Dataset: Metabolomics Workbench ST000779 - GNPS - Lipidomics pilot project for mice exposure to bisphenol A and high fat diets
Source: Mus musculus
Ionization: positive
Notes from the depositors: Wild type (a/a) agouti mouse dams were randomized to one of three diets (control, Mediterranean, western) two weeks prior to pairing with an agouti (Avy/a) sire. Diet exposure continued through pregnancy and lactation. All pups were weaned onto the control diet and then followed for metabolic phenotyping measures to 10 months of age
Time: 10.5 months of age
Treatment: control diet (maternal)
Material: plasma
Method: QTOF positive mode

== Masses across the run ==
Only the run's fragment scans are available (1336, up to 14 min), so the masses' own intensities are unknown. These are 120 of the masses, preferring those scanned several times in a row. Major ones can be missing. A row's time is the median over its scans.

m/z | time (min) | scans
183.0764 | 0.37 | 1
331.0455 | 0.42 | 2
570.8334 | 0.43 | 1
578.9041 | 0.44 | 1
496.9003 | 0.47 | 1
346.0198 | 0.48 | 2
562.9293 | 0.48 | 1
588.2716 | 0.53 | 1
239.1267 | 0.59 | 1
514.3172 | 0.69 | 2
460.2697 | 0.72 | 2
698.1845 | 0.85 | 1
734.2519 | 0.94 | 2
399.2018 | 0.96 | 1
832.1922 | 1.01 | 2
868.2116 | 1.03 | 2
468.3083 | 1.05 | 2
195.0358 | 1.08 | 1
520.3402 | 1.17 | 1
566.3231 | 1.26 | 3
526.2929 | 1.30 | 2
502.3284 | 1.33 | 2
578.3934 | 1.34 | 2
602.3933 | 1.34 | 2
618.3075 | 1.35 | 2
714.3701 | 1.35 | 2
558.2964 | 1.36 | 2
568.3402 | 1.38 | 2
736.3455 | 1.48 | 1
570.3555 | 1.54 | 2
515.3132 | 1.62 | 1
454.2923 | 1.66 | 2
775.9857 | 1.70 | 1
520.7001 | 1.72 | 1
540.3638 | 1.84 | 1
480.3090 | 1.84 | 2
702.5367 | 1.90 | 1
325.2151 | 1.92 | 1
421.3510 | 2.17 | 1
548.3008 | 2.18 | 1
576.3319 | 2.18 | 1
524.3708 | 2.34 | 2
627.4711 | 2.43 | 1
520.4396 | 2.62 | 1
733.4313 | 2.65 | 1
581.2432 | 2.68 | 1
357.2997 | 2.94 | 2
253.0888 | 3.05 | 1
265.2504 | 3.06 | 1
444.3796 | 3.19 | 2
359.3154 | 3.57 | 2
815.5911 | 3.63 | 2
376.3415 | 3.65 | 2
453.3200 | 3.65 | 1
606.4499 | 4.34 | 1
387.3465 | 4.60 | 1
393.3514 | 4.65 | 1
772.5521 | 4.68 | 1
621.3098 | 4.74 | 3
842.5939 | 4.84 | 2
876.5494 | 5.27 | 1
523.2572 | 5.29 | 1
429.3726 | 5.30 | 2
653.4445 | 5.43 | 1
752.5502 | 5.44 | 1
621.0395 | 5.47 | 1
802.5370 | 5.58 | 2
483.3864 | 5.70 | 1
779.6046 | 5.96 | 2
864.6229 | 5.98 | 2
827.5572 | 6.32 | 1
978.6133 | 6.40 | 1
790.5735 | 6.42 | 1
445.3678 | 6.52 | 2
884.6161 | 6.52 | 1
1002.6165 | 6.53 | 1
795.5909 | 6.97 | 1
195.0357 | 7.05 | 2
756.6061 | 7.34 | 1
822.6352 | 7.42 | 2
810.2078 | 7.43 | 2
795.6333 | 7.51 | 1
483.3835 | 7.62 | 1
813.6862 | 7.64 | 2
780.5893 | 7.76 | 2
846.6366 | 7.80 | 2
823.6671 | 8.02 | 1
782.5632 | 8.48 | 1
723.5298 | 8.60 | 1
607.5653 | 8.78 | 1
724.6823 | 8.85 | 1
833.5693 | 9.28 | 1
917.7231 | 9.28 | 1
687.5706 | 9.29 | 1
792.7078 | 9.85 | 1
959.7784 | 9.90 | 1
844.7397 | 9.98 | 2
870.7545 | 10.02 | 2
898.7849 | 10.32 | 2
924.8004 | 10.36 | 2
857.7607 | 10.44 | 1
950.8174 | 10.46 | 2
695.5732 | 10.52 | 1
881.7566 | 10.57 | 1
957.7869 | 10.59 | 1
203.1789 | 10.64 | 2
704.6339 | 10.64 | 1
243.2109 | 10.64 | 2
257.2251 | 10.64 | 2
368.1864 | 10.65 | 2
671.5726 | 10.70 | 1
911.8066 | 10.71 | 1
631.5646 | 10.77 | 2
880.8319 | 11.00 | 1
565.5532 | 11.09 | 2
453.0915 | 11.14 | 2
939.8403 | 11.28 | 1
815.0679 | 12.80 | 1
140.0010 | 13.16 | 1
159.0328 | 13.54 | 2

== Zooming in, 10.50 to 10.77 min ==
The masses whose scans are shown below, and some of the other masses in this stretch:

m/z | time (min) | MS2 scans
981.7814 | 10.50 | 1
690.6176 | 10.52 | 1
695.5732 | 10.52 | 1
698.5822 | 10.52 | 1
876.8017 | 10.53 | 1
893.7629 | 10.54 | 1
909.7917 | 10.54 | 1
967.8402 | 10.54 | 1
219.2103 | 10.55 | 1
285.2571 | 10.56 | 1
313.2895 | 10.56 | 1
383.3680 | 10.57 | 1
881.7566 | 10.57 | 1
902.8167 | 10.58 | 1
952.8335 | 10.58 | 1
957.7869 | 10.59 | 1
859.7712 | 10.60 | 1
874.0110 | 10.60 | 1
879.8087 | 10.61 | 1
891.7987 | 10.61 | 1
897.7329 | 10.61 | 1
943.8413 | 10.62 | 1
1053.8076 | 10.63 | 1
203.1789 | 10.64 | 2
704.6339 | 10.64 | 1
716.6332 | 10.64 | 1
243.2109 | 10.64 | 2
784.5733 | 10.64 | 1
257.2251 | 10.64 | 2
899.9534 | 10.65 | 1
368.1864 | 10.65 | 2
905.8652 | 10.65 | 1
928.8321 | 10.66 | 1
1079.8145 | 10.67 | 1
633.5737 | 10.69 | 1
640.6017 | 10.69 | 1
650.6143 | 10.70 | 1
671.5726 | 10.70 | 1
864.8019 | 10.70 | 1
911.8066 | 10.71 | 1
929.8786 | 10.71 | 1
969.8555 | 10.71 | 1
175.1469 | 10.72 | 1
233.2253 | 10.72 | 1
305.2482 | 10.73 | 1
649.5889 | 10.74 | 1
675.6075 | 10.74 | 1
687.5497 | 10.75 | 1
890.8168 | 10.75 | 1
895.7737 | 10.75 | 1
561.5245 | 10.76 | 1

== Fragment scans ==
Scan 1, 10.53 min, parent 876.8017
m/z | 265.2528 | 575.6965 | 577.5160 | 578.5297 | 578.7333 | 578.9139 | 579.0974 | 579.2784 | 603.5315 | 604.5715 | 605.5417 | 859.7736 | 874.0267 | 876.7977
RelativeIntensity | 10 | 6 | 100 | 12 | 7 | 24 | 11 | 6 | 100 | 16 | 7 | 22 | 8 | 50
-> triacylglycerol; TG 52:2; C55H102O6; [M+NH4]+.
Fragment ions:
876.7977 C55H106NO6+ (precursor)
859.7736 C55H103O6+
604.5715 C39H74NO3+
265.2528 C18H33O+

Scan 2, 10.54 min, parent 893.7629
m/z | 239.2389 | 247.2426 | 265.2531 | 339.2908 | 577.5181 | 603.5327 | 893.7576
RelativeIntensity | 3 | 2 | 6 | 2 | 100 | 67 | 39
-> Ion formula probably C56H102NaO6+. Confidence 0.54.
Fragment ions:
893.7576 C56H102NaO6+ (precursor)
603.5327 C37H72NaO4+
265.2531 C18H33O+

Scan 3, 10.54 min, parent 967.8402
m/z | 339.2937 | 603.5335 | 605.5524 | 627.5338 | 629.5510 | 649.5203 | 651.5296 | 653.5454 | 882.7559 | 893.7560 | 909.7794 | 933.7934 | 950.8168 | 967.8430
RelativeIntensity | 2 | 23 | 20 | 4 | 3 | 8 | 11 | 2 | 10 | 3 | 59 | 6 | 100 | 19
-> Composition C61H111N2O6+; not identified further. Another ion of the same compound would help confirm this. Confidence 0.95.
Fragment ions:
967.8430 C61H111N2O6+ (precursor)
950.8168 C61H108NO6+
909.7794 C58H103NO6+•
882.7559 C56H100NO6+
651.5296 C38H71N2O6+
649.5203 C38H69N2O6+
605.5524 C39H73O4+

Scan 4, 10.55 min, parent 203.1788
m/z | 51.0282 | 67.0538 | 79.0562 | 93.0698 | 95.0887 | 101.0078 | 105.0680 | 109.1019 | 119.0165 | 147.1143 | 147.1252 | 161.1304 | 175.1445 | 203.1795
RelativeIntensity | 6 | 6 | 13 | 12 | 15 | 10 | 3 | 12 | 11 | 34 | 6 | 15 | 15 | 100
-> Ion formula probably C15H23+.

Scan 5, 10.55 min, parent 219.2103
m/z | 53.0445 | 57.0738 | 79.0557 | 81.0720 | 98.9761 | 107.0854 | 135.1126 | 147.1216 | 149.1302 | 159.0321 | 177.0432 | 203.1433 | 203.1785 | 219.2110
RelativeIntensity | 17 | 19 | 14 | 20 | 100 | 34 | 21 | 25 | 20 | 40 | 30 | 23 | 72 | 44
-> Ion formula probably C16H27+. Much of the strong signal is not assigned to this ion.

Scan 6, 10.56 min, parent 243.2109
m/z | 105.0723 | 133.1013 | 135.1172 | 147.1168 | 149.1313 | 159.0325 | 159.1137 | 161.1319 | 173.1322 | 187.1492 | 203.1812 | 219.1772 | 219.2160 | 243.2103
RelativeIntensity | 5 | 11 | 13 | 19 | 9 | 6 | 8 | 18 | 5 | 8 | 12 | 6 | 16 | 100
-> Ion formula probably C18H27+.

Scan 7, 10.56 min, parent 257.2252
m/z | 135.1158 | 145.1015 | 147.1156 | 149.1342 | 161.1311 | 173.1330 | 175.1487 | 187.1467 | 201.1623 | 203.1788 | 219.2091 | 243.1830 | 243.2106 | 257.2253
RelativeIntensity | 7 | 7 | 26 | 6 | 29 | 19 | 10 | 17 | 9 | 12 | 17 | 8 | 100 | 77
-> By mass alone: 173.1330 C13H17+, 145.1015 C11H13+. Candidate ion formulas, none certain: C19H29+ 0.15.

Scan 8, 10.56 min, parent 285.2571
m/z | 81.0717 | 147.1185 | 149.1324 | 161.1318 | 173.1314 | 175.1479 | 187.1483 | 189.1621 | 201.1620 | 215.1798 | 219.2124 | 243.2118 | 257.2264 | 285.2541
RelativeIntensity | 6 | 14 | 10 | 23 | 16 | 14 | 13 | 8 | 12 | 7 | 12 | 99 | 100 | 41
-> Ion formula probably C21H33+. Confidence 0.80.
Fragment ions:
257.2264 C19H29+
243.2118 C18H27+
219.2124 C16H27+
215.1798 C16H23+
187.1483 C14H19+
175.1479 C13H19+
149.1324 C11H17+

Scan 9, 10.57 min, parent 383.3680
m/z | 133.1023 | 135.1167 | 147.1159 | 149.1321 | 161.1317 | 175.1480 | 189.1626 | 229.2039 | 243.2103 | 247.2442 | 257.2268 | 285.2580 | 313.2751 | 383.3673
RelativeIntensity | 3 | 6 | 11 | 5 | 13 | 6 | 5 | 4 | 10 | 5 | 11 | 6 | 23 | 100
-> Ion formula probably C28H47+.

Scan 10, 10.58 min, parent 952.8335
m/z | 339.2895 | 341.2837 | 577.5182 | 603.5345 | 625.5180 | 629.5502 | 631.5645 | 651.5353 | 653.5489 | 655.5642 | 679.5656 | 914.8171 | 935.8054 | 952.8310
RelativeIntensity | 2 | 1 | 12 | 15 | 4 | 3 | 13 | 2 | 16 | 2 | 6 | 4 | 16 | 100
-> Composition C61H110NO6+; not identified further. Confidence 1.00. Likely class: Glycerolipids.
Fragment ions:
952.8310 C61H110NO6+ (precursor)
935.8054 C61H107O6+
914.8171 C58H108NO6+
679.5656 C45H75O4+
653.5489 C43H73O4+
651.5353 C43H71O4+
631.5645 C41H75O4+
629.5502 C41H73O4+
625.5180 C41H69O4+
603.5345 C39H71O4+
577.5182 C37H69O4+
341.2837 C24H37O+
339.2895 C21H39O3+

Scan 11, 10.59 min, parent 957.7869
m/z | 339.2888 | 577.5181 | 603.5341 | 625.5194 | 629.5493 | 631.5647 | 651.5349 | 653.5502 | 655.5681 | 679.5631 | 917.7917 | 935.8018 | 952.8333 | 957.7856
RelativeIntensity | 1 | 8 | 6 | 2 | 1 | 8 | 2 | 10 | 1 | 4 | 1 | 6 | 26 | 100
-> Ion formula probably C61H106NaO6+. A better scan would help confirm this. Confidence 0.79.
Fragment ions:
957.7856 C61H106NaO6+ (precursor)
679.5631 C43H76NaO4+

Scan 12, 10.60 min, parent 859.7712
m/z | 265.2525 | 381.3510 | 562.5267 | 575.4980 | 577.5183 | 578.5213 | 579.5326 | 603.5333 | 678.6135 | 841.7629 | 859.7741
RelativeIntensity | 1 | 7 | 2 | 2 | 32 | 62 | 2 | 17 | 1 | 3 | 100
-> Composition C55H103O6+; not identified further.

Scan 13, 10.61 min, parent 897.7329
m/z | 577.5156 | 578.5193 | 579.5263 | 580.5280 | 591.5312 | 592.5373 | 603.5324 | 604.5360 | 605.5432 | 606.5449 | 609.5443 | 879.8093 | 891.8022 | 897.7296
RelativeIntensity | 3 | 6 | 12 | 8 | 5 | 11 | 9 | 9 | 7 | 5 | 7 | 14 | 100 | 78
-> Elutes with scan 1, and together they fit one molecule, C55H102O6, as [M+NH4]+ there and [M+K]+ here. So this ion is probably C55H102KO6+.

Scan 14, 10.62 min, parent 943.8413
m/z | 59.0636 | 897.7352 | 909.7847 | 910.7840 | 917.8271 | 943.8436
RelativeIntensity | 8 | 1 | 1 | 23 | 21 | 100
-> Ion formula probably C59H111N2O6+. Another ion of the same compound would help confirm this.

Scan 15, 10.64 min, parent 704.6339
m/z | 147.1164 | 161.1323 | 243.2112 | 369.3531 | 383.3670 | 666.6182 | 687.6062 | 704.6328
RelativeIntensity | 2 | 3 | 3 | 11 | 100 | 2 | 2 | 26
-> Tentatively CCCCCC=CCC=CCC=CCCCCCCC(=O)OC1CCC2(C)C(=CCC3C2CCC2(C)C(C(C)C=CC(C)C(C)C)CCC32)C1 or a related isomer (C48H78O2, [M+NH4]+). Confidence 0.64. Likely class: Steroids and steroid derivatives.
Fragment ions:
704.6328 C48H82NO2+ (precursor)
383.3670 C28H47+
369.3531 C27H45+

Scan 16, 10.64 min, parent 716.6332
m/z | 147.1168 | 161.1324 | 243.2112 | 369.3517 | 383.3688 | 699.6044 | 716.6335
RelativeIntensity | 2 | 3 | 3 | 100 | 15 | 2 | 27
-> Level 3: CE 22:5 | C49H78O2 | [M+NH4]+. Double-bond position and branching are not determined.
Fragment ions:
716.6335 C49H82NO2+ (precursor)
383.3688 C28H47+
369.3517 C27H45+

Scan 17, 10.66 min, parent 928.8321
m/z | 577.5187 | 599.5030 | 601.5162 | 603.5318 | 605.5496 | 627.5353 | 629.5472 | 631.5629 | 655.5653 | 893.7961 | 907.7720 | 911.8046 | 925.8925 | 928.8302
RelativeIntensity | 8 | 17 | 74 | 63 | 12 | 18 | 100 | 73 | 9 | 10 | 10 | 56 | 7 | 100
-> triacylglycerol; TG 56:4; C59H106O6; [M+NH4]+.
Fragment ions:
928.8302 C59H110NO6+ (precursor)
911.8046 C59H107O6+
893.7961 C59H105O5+
655.5653 C43H75O4+
627.5353 C41H71O4+
605.5496 C39H73O4+
599.5030 C39H67O4+
577.5187 C37H69O4+

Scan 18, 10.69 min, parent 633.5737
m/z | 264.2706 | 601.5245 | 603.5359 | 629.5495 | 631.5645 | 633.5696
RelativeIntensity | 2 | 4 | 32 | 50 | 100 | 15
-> Reads as inorganic or metal-containing ion. Confidence 0.65.

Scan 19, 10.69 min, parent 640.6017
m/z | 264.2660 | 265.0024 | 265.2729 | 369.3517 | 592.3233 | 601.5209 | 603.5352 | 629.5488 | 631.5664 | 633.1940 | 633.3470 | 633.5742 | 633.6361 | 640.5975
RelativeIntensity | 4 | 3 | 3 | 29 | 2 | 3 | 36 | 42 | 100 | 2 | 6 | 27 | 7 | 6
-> Ion formula probably C43H78NO2+. Much of the strong signal is not assigned to this ion.

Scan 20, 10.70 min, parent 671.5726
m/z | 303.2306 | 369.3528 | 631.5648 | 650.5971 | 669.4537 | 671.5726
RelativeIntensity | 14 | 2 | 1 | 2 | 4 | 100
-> A weak lead: CE 18:2, C45H76O2, [M+Na]+. A better scan would help confirm this. Confidence 0.52.
Fragment ions:
671.5726 C45H76NaO2+ (precursor)
369.3528 C27H45+
303.2306 C18H32NaO2+

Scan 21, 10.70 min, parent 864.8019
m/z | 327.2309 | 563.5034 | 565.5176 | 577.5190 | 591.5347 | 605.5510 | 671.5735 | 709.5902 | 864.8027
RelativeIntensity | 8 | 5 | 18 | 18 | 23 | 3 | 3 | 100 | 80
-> Lipid: TG 51:1 (C54H102O6, [M+NH4]+).
Fragment ions:
864.8027 C54H106NO6+ (precursor)
591.5347 C38H71O4+
577.5190 C37H69O4+
565.5176 C36H69O4+
563.5034 C36H67O4+

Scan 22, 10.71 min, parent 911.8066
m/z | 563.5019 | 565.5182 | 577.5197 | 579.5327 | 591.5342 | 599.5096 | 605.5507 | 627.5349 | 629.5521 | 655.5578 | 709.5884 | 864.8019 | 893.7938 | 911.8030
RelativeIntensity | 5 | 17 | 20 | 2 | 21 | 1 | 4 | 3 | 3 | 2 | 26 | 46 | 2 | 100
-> Comes out with scan 17, and together they fit one molecule, C59H106O6, as [M+NH4]+ there and [M+H]+ here. The ion is then C59H107O6+.

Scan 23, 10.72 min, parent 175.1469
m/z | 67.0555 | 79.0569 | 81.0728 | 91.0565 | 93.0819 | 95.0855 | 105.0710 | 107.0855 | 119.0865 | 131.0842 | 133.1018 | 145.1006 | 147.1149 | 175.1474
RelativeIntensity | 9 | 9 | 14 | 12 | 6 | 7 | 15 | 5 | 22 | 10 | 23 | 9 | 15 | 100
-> Losses from the precursor: C2H4 to 147.1149, C5H8 to 107.0855. By mass alone: 133.1018 C10H13+, 107.0855 C8H11+, 95.0855 C7H11+.

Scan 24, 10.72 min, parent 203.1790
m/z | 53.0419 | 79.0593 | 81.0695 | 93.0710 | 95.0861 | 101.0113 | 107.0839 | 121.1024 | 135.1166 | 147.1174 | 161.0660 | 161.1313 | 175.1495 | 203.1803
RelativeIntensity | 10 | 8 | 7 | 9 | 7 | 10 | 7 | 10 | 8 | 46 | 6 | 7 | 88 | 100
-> Composition C15H23+; not identified further. Confidence 1.00.
Fragment ions:
203.1803 C15H23+ (precursor)
175.1495 C13H19+
147.1174 C11H15+
135.1166 C10H15+
121.1024 C9H13+
95.0861 C7H11+
93.0710 C7H9+
81.0695 C6H9+

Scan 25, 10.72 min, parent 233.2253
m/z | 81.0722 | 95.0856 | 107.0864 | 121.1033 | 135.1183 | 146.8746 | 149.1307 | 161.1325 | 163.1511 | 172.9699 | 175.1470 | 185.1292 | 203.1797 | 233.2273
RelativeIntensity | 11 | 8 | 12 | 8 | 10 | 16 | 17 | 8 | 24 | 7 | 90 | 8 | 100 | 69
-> Ion formula probably C17H29+. A better scan would help confirm this.

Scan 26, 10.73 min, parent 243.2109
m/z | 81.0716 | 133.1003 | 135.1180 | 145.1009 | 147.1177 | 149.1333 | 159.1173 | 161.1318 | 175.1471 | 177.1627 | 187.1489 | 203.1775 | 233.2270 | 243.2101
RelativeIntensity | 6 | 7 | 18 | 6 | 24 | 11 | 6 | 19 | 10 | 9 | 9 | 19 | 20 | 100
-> Ion formula probably C18H27+.

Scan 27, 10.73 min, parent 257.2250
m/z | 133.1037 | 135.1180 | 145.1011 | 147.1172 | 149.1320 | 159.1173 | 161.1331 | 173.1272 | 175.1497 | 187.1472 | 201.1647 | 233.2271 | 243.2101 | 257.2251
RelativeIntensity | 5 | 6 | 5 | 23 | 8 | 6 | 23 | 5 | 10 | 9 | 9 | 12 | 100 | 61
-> By mass alone: 159.1173 C12H15+, 149.1320 C11H17+, 147.1172 C11H15+, 135.1180 C10H15+.

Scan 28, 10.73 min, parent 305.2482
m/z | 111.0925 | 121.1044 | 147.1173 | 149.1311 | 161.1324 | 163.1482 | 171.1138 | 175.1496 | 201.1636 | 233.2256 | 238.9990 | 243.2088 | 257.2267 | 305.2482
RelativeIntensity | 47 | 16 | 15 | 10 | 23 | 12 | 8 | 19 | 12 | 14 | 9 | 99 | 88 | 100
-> Likely formula C20H32O2 ([M+H]+, ion C20H33O2+).

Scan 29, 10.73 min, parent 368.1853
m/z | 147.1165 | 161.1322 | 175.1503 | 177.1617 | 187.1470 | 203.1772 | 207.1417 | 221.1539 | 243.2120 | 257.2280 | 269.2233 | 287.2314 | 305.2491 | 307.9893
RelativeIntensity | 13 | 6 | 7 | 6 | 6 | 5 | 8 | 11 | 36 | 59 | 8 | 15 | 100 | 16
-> By mass alone: 161.1322 C12H17+, 147.1165 C11H15+.

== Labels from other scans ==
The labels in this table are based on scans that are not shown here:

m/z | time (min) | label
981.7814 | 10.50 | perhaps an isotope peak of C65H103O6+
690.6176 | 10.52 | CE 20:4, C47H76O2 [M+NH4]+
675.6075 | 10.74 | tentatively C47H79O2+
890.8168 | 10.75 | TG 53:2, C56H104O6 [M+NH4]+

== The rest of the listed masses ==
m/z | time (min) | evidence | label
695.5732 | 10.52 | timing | probably [M+Na]+ of the molecule that gives 690.6176 (CE 20:4)
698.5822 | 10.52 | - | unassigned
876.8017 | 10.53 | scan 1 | TG 52:2, C55H102O6 [M+NH4]+
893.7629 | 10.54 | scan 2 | tentatively C56H102NaO6+
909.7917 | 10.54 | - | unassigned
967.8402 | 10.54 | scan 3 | probably C61H111N2O6+
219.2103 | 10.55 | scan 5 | tentatively C16H27+ (the spectrum may be mixed)
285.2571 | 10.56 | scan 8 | tentatively C21H33+
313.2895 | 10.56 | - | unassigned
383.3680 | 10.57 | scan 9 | tentatively C28H47+
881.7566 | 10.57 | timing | probably [M+Na]+ of the molecule that gives 876.8017 (TG 52:2)
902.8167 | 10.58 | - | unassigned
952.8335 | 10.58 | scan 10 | C61H110NO6+
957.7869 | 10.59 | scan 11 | tentatively C61H106NaO6+
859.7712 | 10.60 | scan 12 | probably C55H103O6+
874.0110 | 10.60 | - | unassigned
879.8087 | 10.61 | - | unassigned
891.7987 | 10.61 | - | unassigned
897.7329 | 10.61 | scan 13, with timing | probably [M+K]+ of the molecule that gives 876.8017 (TG 52:2)
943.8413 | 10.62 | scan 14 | tentatively C59H111N2O6+
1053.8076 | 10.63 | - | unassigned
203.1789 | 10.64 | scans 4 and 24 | tentatively C15H23+
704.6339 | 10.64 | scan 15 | tentatively CCCCCC=CCC=CCC=CCCCCCCC(=O)OC1CCC2(C)C(=CCC3C2CCC2(C)C(C(C)C=CC(C)C(C)C)CCC32)C1 or an isomer, C48H78O2 [M+NH4]+
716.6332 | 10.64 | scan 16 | CE 22:5, C49H78O2 [M+NH4]+
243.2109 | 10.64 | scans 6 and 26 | tentatively C18H27+
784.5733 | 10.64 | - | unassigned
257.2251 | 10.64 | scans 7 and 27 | unassigned
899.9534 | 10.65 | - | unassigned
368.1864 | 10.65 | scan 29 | unassigned
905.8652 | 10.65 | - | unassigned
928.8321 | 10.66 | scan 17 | TG 56:4, C59H106O6 [M+NH4]+
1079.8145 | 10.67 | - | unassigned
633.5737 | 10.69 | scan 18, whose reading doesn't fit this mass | unassigned
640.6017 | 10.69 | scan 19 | tentatively C43H78NO2+ (the spectrum may be mixed)
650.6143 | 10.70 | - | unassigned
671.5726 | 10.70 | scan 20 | tentatively CE 18:2, C45H76O2 [M+Na]+
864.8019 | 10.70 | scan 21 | TG 51:1, C54H102O6 [M+NH4]+
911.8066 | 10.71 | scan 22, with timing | probably [M+H]+ of the molecule that gives 928.8321 (TG 56:4)
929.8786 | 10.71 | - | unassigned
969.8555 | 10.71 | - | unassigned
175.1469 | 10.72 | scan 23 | unassigned
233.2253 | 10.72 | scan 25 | tentatively C17H29+
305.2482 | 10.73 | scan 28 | probably C20H32O2 [M+H]+
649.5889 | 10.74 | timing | probably [M+H]+ of the molecule that gives 671.5726 (tentatively CE 18:2)
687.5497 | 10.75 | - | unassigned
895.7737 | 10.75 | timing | probably [M+Na]+ of the molecule that gives 890.8168 (TG 53:2)
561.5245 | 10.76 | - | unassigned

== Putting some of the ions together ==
- At 10.52 min, 2 masses probably come from one molecule, CE 20:4 (C47H76O2): 690.6176 [M+NH4]+ and 695.5732 [M+Na]+.
- At 10.53 min, 3 masses probably come from one molecule, TG 52:2 (C55H102O6): 876.8017 [M+NH4]+, 881.7566 [M+Na]+ and 897.7329 [M+K]+.
- At 10.66 min, 2 masses probably come from one molecule, TG 56:4 (C59H106O6): 928.8321 [M+NH4]+ and 911.8066 [M+H]+.
- At 10.70 min, 2 masses probably come from one molecule, tentatively CE 18:2 (C45H76O2): 671.5726 [M+Na]+ and 649.5889 [M+H]+.
- At 10.75 min, 2 masses probably come from one molecule, TG 53:2 (C56H104O6): 890.8168 [M+NH4]+ and 895.7737 [M+Na]+.